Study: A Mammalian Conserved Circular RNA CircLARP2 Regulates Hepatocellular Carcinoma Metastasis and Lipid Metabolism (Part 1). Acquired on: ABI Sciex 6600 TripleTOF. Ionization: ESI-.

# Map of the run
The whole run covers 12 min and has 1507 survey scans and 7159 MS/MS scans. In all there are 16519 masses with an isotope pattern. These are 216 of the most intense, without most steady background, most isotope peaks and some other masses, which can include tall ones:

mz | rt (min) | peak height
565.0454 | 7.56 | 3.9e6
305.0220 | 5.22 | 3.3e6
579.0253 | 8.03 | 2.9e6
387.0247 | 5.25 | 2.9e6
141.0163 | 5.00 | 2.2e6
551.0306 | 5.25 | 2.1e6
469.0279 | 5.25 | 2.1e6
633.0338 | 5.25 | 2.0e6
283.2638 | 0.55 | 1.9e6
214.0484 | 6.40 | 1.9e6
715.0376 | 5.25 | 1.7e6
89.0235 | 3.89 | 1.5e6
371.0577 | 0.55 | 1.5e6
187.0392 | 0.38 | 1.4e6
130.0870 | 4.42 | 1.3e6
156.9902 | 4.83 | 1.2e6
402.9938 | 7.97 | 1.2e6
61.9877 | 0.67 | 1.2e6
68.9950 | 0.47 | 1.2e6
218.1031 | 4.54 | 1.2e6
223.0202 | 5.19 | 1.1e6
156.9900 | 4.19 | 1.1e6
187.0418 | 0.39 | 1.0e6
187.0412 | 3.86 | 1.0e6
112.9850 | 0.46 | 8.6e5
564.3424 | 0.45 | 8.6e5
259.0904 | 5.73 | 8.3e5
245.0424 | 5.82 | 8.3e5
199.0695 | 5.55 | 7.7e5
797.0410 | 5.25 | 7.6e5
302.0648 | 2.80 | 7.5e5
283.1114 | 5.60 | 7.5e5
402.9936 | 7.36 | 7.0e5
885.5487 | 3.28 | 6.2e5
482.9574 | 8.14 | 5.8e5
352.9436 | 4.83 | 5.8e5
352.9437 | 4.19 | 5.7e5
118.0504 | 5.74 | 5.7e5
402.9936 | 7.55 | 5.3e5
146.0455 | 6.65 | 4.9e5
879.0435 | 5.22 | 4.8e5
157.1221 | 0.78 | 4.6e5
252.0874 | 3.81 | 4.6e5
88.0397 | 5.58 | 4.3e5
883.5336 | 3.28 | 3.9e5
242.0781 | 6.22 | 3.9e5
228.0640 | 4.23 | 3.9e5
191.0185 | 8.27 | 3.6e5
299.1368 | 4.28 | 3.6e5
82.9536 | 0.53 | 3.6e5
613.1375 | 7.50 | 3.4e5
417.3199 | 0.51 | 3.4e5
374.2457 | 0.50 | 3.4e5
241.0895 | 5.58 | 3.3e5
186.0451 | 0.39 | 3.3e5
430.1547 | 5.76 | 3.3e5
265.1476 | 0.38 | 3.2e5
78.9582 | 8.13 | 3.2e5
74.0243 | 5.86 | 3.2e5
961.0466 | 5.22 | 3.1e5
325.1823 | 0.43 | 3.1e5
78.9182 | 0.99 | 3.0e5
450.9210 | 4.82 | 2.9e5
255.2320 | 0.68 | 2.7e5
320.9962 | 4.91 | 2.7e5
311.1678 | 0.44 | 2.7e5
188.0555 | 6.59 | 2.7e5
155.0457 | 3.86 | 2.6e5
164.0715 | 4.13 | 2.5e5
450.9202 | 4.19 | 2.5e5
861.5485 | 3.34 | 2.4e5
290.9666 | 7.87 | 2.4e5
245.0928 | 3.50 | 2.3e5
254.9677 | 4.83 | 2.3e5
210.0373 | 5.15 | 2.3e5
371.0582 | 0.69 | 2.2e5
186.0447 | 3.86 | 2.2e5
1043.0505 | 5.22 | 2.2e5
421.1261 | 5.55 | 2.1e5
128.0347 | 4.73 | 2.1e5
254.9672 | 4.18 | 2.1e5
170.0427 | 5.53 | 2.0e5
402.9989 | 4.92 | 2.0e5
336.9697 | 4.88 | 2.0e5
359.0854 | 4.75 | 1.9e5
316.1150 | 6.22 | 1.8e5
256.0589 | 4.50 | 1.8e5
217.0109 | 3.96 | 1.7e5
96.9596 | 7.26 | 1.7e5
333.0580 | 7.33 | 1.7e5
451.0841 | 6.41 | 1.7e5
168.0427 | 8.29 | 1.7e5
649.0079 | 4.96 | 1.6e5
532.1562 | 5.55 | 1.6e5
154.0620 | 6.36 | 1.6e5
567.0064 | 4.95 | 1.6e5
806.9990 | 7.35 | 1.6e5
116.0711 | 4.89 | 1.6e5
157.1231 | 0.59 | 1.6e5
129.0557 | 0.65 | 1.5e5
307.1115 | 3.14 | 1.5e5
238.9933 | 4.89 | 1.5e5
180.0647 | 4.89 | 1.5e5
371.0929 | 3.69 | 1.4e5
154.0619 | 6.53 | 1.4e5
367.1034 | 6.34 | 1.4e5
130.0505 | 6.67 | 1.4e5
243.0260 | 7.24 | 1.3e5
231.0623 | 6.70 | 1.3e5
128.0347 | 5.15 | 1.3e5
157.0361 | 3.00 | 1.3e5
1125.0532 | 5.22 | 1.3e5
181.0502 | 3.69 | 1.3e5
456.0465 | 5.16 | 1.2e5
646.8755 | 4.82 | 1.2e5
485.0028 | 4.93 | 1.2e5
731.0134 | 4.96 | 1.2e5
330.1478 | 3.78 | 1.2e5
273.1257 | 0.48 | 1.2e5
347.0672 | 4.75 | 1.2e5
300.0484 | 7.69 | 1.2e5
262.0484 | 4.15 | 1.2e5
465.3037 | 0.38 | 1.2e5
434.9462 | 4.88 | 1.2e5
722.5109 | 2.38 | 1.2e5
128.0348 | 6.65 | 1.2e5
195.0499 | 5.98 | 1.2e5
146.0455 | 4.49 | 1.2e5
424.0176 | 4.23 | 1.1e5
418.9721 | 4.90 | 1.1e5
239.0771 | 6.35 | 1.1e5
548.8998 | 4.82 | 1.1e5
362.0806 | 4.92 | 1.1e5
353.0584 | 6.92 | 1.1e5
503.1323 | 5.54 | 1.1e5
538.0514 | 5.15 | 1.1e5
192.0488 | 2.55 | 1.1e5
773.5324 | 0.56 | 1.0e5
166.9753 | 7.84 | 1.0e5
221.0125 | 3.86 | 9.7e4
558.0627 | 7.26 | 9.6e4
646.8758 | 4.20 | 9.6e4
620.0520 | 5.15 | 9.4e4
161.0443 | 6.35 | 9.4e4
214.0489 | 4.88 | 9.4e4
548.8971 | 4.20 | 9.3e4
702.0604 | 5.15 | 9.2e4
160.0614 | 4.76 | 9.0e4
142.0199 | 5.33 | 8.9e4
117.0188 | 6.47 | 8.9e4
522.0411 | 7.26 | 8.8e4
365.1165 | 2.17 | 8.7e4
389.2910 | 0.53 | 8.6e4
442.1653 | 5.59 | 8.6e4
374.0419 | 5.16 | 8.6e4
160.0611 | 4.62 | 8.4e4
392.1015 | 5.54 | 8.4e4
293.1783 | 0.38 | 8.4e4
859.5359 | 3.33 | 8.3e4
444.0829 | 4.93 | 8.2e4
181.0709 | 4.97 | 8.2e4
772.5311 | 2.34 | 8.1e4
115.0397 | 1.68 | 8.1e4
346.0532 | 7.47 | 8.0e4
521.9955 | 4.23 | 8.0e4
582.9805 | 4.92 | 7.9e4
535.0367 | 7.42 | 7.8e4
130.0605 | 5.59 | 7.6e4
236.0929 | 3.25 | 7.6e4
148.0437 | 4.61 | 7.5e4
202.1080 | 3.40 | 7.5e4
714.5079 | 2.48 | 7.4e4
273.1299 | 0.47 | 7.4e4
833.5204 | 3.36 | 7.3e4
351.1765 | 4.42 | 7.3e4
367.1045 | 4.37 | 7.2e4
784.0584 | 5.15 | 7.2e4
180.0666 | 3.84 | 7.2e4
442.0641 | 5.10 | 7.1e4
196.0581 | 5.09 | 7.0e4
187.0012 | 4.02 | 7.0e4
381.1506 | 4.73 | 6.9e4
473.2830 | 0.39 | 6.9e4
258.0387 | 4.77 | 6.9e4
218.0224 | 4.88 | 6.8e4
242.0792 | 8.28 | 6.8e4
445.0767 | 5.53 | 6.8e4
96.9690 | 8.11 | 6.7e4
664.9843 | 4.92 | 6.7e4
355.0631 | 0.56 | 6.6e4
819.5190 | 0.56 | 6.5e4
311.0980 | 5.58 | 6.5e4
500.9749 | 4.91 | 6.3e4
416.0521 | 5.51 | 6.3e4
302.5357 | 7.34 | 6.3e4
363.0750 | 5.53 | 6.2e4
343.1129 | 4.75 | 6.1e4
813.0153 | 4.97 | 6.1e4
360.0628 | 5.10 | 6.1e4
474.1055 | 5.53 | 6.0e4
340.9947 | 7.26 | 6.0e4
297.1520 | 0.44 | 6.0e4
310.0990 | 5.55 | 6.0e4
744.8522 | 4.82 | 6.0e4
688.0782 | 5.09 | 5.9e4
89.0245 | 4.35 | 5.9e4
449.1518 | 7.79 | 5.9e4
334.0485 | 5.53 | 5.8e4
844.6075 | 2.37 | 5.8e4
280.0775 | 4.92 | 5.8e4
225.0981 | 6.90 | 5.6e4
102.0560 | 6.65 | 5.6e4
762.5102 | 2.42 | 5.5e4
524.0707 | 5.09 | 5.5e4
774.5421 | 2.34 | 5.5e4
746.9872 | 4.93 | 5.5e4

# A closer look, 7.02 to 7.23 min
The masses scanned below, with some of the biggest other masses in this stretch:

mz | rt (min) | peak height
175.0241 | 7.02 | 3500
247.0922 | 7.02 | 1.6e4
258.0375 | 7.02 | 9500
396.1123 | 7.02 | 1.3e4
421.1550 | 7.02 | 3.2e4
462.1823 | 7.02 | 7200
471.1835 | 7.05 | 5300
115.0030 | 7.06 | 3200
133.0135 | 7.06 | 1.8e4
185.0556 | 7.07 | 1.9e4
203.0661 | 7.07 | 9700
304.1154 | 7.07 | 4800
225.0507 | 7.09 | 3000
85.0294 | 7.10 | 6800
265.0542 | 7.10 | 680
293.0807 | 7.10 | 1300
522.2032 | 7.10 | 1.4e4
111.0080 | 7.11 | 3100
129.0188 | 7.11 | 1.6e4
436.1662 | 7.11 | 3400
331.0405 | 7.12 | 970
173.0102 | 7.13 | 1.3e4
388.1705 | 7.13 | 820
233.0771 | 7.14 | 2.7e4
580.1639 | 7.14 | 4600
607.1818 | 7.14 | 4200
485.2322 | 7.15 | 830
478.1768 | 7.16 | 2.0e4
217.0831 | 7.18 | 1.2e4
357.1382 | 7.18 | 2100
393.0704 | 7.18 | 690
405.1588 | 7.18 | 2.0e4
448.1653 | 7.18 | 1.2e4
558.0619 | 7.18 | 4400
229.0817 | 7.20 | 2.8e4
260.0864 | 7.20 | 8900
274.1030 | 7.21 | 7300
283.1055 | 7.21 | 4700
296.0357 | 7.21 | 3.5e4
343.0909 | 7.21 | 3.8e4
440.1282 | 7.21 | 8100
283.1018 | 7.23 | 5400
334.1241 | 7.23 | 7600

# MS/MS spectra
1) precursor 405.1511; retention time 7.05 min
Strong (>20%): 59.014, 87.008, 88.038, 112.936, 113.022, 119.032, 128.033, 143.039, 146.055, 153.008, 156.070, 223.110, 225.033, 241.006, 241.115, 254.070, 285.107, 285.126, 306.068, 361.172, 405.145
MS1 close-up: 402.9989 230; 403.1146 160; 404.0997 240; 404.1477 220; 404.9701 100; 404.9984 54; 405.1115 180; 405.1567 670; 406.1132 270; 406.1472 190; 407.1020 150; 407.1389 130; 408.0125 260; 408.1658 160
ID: Fragments with one fitting formula: 87.008 C3H3O3-, 59.014 C2H3O2-.

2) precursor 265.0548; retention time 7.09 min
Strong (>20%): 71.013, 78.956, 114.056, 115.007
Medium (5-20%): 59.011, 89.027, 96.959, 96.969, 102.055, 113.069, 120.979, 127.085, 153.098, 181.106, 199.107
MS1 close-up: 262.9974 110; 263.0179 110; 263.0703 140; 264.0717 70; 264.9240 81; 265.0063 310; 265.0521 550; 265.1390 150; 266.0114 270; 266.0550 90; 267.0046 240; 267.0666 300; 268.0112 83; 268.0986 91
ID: Reads as inorganic or metal-containing ion. The spectrum may be mixed.

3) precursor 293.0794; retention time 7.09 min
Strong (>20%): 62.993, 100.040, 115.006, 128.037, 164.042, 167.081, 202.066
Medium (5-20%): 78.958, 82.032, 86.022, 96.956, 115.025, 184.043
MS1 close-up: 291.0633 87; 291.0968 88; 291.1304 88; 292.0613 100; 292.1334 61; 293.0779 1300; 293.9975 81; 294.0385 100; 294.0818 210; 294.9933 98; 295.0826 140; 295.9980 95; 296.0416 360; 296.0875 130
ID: Best ion formula, uncertain: C10H17N2O6S-. A better scan would help confirm this.
Candidates for C10H18N2O6S [M-H]-, with the chance of each:
- gamma-Glutamyl-methionine sulfoxide, C[S+]([O-])CCC(NC(=O)CCC(N)C(=O)O)C(=O)O: 0.17
- other: 0.83
Peak formulas, by exact mass:
- 100.040 = C4H6NO2-
- 167.081 = C8H11N2O2-
- 184.043 = C8H10NO2S-

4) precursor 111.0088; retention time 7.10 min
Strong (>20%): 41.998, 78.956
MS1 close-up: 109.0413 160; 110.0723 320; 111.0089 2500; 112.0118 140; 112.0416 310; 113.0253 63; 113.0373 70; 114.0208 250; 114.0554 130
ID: Ion formula C5H3O3-; adduct and structure open. A better scan would help confirm this. Some main peaks are unassigned, so the spectrum may be mixed.

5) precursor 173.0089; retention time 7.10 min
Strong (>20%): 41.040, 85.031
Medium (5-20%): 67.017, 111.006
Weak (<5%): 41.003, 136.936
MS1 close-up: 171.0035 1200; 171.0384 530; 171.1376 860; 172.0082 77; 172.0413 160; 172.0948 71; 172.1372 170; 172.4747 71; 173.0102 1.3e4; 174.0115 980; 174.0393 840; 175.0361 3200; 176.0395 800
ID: Ion formula C6H5O6-; adduct and structure open. Another ion of the same compound would help confirm this.

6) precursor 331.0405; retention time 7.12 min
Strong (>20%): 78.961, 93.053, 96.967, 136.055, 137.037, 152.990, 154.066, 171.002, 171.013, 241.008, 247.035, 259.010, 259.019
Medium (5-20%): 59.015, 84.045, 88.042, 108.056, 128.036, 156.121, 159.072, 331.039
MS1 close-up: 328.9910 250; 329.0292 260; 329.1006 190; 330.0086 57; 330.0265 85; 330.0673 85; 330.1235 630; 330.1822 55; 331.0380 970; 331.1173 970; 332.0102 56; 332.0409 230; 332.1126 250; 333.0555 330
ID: Best ion formula, uncertain: C9H16O11P-. A better scan would help confirm this. Some main peaks are unassigned, so the spectrum may be mixed. The spectrum may be mixed.

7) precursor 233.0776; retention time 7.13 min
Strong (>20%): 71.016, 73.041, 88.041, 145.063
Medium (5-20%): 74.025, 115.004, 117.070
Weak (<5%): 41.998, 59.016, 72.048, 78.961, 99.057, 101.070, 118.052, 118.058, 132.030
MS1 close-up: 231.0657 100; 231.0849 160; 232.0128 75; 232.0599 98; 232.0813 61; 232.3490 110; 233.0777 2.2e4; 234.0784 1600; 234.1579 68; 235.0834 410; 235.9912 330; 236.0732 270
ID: Tentatively Thr-Asp, CC(O)C(N)C(=O)NC(CC(=O)O)C(=O)O or a related isomer (C8H14N2O6, [M-H]-). Class: Carboxylic acids and derivatives.
Peak formulas, by exact mass:
- 73.041 = C2H5N2O-
- 74.025 = C2H4NO2-
- 88.041 = C3H6NO2-
- 99.057 = C4H7N2O-
- 115.004 = C4H3O4-
- 118.052 = C4H8NO3-
- 145.063 = C5H9N2O3- (loss of C3H4O3)

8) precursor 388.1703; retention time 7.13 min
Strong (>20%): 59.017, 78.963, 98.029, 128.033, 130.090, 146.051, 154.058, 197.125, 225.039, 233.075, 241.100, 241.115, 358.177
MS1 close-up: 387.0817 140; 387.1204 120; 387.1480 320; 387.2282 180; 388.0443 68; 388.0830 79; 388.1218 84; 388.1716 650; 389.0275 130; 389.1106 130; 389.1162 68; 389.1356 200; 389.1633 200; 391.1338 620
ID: Best ion formula, uncertain: C16H26N3O8-.

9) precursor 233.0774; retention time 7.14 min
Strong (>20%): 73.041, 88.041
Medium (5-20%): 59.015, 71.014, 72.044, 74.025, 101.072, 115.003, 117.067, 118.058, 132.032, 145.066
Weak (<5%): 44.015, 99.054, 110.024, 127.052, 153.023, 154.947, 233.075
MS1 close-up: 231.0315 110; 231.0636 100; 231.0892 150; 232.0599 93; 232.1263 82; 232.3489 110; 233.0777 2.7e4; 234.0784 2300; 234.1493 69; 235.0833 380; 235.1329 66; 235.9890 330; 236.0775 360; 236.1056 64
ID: Ion formula C8H13N2O6-; adduct and structure open. Class: Carboxylic acids and derivatives.
Peak formulas, by exact mass:
- 59.015 = C2H3O2-
- 71.014 = C3H3O2-
- 72.044 = C3H6NO-
- 73.041 = C2H5N2O-
- 74.025 = C2H4NO2-
- 88.041 = C3H6NO2-
- 101.072 = C4H9N2O-
- 115.003 = C4H3O4-
- 117.067 = C4H9N2O2-
- 233.075 = C8H13N2O6- (precursor)

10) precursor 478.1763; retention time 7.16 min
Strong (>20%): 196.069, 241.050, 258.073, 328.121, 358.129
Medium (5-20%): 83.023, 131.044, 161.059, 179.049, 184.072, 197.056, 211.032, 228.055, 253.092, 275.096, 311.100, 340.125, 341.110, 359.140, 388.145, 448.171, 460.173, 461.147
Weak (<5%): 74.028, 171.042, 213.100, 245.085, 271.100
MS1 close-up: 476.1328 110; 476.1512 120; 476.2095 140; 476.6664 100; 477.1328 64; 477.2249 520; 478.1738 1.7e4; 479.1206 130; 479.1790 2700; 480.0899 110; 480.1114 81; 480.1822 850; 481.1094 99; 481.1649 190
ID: Unknown.

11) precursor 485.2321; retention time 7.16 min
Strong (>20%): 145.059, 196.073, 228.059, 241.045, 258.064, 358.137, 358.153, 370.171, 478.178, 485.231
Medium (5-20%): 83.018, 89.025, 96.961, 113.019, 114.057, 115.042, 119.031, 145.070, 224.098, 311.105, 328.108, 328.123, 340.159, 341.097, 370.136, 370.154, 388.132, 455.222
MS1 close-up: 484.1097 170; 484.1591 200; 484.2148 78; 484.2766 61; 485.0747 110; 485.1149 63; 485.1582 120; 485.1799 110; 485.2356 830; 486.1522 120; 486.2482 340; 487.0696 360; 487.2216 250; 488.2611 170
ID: Precursor loses CH2O to 455.222. Fragments with one fitting formula: 114.057 C5H8NO2-.

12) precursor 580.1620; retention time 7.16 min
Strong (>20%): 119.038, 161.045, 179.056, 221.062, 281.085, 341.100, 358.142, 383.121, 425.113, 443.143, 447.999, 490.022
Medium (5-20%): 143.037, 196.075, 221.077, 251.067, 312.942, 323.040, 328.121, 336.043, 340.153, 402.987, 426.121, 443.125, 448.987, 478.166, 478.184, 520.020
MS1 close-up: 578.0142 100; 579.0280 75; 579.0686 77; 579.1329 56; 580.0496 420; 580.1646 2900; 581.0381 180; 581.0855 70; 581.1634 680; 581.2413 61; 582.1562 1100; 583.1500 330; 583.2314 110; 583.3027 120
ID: Likely formula C20H35NO16 ([M+Cl]-, ion C20H35ClNO16-). A better scan would help confirm this.
Candidates for C20H35NO16 [M+Cl]-, with the chance of each:
- alpha-Man-(1->3)-Man-(1->4)-GlcNAc, CC(=O)NC1C(O)OC(CO)C(OC2OC(CO)C(O)C(OC3OC(CO)C(O)C(O)C3O)C2O)C1O: 0.09
- CC(=O)NC1C(O)OC(CO)C(OC2OC(C(O)CO)C(O)C2OC2OC(CO)C(O)C(O)C2O)C1O: 0.04
- CC(=O)NC1C(O)OC(CO)C(OC2OC(CO)C(O)C(O)C2OC2OC(CO)C(O)C(O)C2O)C1O: 0.03
- other: 0.84
Peak formulas, by exact mass:
- 161.045 = C6H9O5-
- 179.056 = C6H11O6-
- 251.067 = C10H16ClO5-
- 281.085 = C10H17O9-
- 328.121 = C11H22NO10-
- 336.043 = C7H14NO14-
- 340.153 = C14H27ClNO6-
- 341.100 = C13H22ClO8-
- 358.142 = C17H25ClNO5-
- 425.113 = C12H25O16-
- 426.121 = C15H24NO13-
- 478.166 = C17H33ClNO12-

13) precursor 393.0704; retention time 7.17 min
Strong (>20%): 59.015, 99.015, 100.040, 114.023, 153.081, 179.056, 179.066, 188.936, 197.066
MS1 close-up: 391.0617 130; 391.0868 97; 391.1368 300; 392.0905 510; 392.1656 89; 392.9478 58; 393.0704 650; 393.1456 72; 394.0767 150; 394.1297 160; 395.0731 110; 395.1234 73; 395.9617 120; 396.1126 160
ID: Fragments with one fitting formula: 59.015 C2H3O2-. Formula candidates: C12H17N4O9S- 0.25.

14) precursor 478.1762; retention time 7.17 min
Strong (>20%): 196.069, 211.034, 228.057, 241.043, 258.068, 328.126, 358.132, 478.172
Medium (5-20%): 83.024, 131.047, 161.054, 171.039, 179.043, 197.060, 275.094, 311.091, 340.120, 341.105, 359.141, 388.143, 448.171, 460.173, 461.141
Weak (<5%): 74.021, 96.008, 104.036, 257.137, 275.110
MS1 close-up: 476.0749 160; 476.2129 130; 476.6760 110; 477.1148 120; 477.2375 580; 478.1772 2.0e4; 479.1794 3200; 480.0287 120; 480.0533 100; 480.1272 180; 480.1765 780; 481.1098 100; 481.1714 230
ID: Likely formula C17H29N5O11 ([M-H]-, ion C17H28N5O11-).
Peak formulas, by exact mass:
- 83.024 = C3H3N2O-
- 131.047 = C4H7N2O3-
- 197.060 = C13H9O2-
- 341.105 = C12H21O11-
- 358.132 = C12H24NO11-
- 359.141 = C10H23N4O10-
- 478.172 = C17H28N5O11- (precursor)

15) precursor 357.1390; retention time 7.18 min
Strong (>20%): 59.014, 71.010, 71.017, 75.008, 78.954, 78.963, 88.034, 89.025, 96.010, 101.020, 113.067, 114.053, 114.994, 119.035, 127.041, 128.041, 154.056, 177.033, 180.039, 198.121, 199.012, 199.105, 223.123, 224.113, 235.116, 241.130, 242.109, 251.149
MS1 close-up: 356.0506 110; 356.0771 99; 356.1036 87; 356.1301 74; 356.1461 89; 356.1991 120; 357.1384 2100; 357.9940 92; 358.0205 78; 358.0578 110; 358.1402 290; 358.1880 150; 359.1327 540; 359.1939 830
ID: Fragments with one fitting formula: 96.010 C4H2NO2-, 75.008 C2H3O3-, 59.014 C2H3O2-.

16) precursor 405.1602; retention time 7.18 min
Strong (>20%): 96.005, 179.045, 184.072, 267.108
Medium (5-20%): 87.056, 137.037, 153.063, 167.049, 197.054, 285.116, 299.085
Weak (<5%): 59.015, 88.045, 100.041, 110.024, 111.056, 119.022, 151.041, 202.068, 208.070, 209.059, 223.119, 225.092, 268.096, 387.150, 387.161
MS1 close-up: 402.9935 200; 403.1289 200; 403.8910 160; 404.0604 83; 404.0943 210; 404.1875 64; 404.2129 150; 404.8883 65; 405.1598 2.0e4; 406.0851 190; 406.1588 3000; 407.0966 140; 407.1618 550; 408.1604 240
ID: Likely formula C15H26N4O9 ([M-H]-, ion C15H25N4O9-).
Candidates for C15H26N4O9 [M-H]-, with the chance of each:
- CC(=O)NC1C(NC(=O)CC(NC(=O)C(C)N)C(=O)O)OC(CO)C(O)C1O (in silico): 0.19
- other: 0.81
Peak formulas, by exact mass:
- 59.015 = C2H3O2-
- 87.056 = C3H7N2O-
- 167.049 = C12H7O-
- 179.045 = C8H7N2O3-
- 184.072 = C7H10N3O3-
- 285.116 = C10H21O9-
- 387.150 = C15H23N4O8- (loss of H2O)

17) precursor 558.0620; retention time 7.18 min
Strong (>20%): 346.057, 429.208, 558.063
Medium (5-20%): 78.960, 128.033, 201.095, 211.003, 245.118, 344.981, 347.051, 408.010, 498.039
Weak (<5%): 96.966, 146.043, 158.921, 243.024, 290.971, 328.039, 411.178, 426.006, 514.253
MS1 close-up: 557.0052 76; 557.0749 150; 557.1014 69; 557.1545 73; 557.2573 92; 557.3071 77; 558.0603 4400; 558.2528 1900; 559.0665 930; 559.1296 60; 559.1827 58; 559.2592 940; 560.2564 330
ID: Level 3: C15H23N5O14P2 | [M-H]- | Adenosine 5'-diphosphoribose or isomer | Nc1ncnc2c1ncn2C1OC(COP(=O)(O)OP(=O)(O)OCC(O)C(O)C(O)C=O)C(O)C1O Alternative with the same formula: Nc1ncnc2c1ncn2C1OC(COP(=O)(O)OP(=O)(O)OCC2OC(O)C(O)C2O)C(O)C1O.
Peak formulas, by exact mass:
- 78.960 = O3P-
- 498.039 = C13H18N5O12P2- (loss of C2H4O2)
- 558.063 = C15H22N5O14P2- (precursor)

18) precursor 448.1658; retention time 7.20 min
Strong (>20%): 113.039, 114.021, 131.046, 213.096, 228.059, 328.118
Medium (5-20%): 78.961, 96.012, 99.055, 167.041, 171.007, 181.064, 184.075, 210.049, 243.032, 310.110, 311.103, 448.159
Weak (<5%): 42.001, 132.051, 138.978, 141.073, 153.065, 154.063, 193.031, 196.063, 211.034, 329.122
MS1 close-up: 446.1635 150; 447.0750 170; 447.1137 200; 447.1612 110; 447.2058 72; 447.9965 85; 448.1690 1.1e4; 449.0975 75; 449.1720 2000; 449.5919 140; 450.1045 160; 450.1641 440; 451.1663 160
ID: Likely formula C16H27N5O10 ([M-H]-, ion C16H26N5O10-). A better scan would help confirm this.
Peak formulas, by exact mass:
- 99.055 = C4H7N2O-
- 113.039 = C9H5-
- 131.046 = C4H7N2O3-
- 181.064 = C13H9O-
- 184.075 = C12H10NO-
- 213.096 = C7H17O7-

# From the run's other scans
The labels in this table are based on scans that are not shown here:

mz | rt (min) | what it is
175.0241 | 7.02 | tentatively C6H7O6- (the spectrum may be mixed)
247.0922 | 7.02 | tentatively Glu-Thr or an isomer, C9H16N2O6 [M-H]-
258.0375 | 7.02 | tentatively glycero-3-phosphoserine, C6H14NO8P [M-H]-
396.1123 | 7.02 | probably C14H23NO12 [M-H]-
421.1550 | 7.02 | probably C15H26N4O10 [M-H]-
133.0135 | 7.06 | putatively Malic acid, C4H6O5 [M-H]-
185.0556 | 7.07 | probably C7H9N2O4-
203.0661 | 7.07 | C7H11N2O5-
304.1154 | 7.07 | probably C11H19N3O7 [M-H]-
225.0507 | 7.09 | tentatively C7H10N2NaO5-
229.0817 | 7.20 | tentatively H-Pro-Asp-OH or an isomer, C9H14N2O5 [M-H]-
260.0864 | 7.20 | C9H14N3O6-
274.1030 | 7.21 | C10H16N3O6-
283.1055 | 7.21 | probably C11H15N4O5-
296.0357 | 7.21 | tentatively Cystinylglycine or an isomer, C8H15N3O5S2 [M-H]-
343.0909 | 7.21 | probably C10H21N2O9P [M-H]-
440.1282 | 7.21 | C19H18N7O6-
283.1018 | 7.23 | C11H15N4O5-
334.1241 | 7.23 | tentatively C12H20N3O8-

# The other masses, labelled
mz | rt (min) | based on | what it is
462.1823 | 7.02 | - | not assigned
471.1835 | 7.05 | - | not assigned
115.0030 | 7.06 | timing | probably [M-H-H2O]- of the molecule that gives 133.0135 (putatively Malic acid)
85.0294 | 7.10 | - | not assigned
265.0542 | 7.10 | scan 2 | probably an inorganic or metal-containing ion
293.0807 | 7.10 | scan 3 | tentatively C10H17N2O6S-
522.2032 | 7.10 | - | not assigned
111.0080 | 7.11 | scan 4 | probably C5H3O3- (the spectrum may be mixed)
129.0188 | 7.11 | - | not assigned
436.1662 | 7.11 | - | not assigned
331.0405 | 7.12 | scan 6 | tentatively C9H16O11P- (the spectrum may be mixed)
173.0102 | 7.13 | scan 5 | probably C6H5O6-
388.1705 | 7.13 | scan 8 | tentatively C16H26N3O8-
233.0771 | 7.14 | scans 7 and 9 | tentatively Thr-Asp or an isomer, C8H14N2O6 [M-H]-
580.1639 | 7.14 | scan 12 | probably C20H35NO16 [M+Cl]-
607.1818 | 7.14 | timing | probably [M+NO3]- of the molecule that gives 580.1639 (C20H35NO16)
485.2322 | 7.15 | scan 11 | not assigned
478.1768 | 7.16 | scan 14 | probably C17H29N5O11 [M-H]-
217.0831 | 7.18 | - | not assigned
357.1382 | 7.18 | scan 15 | not assigned
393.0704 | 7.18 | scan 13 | not assigned
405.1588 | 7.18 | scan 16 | probably C15H26N4O9 [M-H]-
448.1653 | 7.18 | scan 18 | probably C16H27N5O10 [M-H]-
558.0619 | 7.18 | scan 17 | tentatively Adenosine 5'-diphosphoribose or an isomer, C15H23N5O14P2 [M-H]-

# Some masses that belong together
- At 7.06 min, 2 masses probably come from one molecule, putatively Malic acid (C4H6O5): 133.0135 [M-H]- and 115.0030 [M-H-H2O]-.
- At 7.14 min, 2 masses probably come from one molecule, C20H35NO16: 580.1639 [M+Cl]- and 607.1818 [M+NO3]-.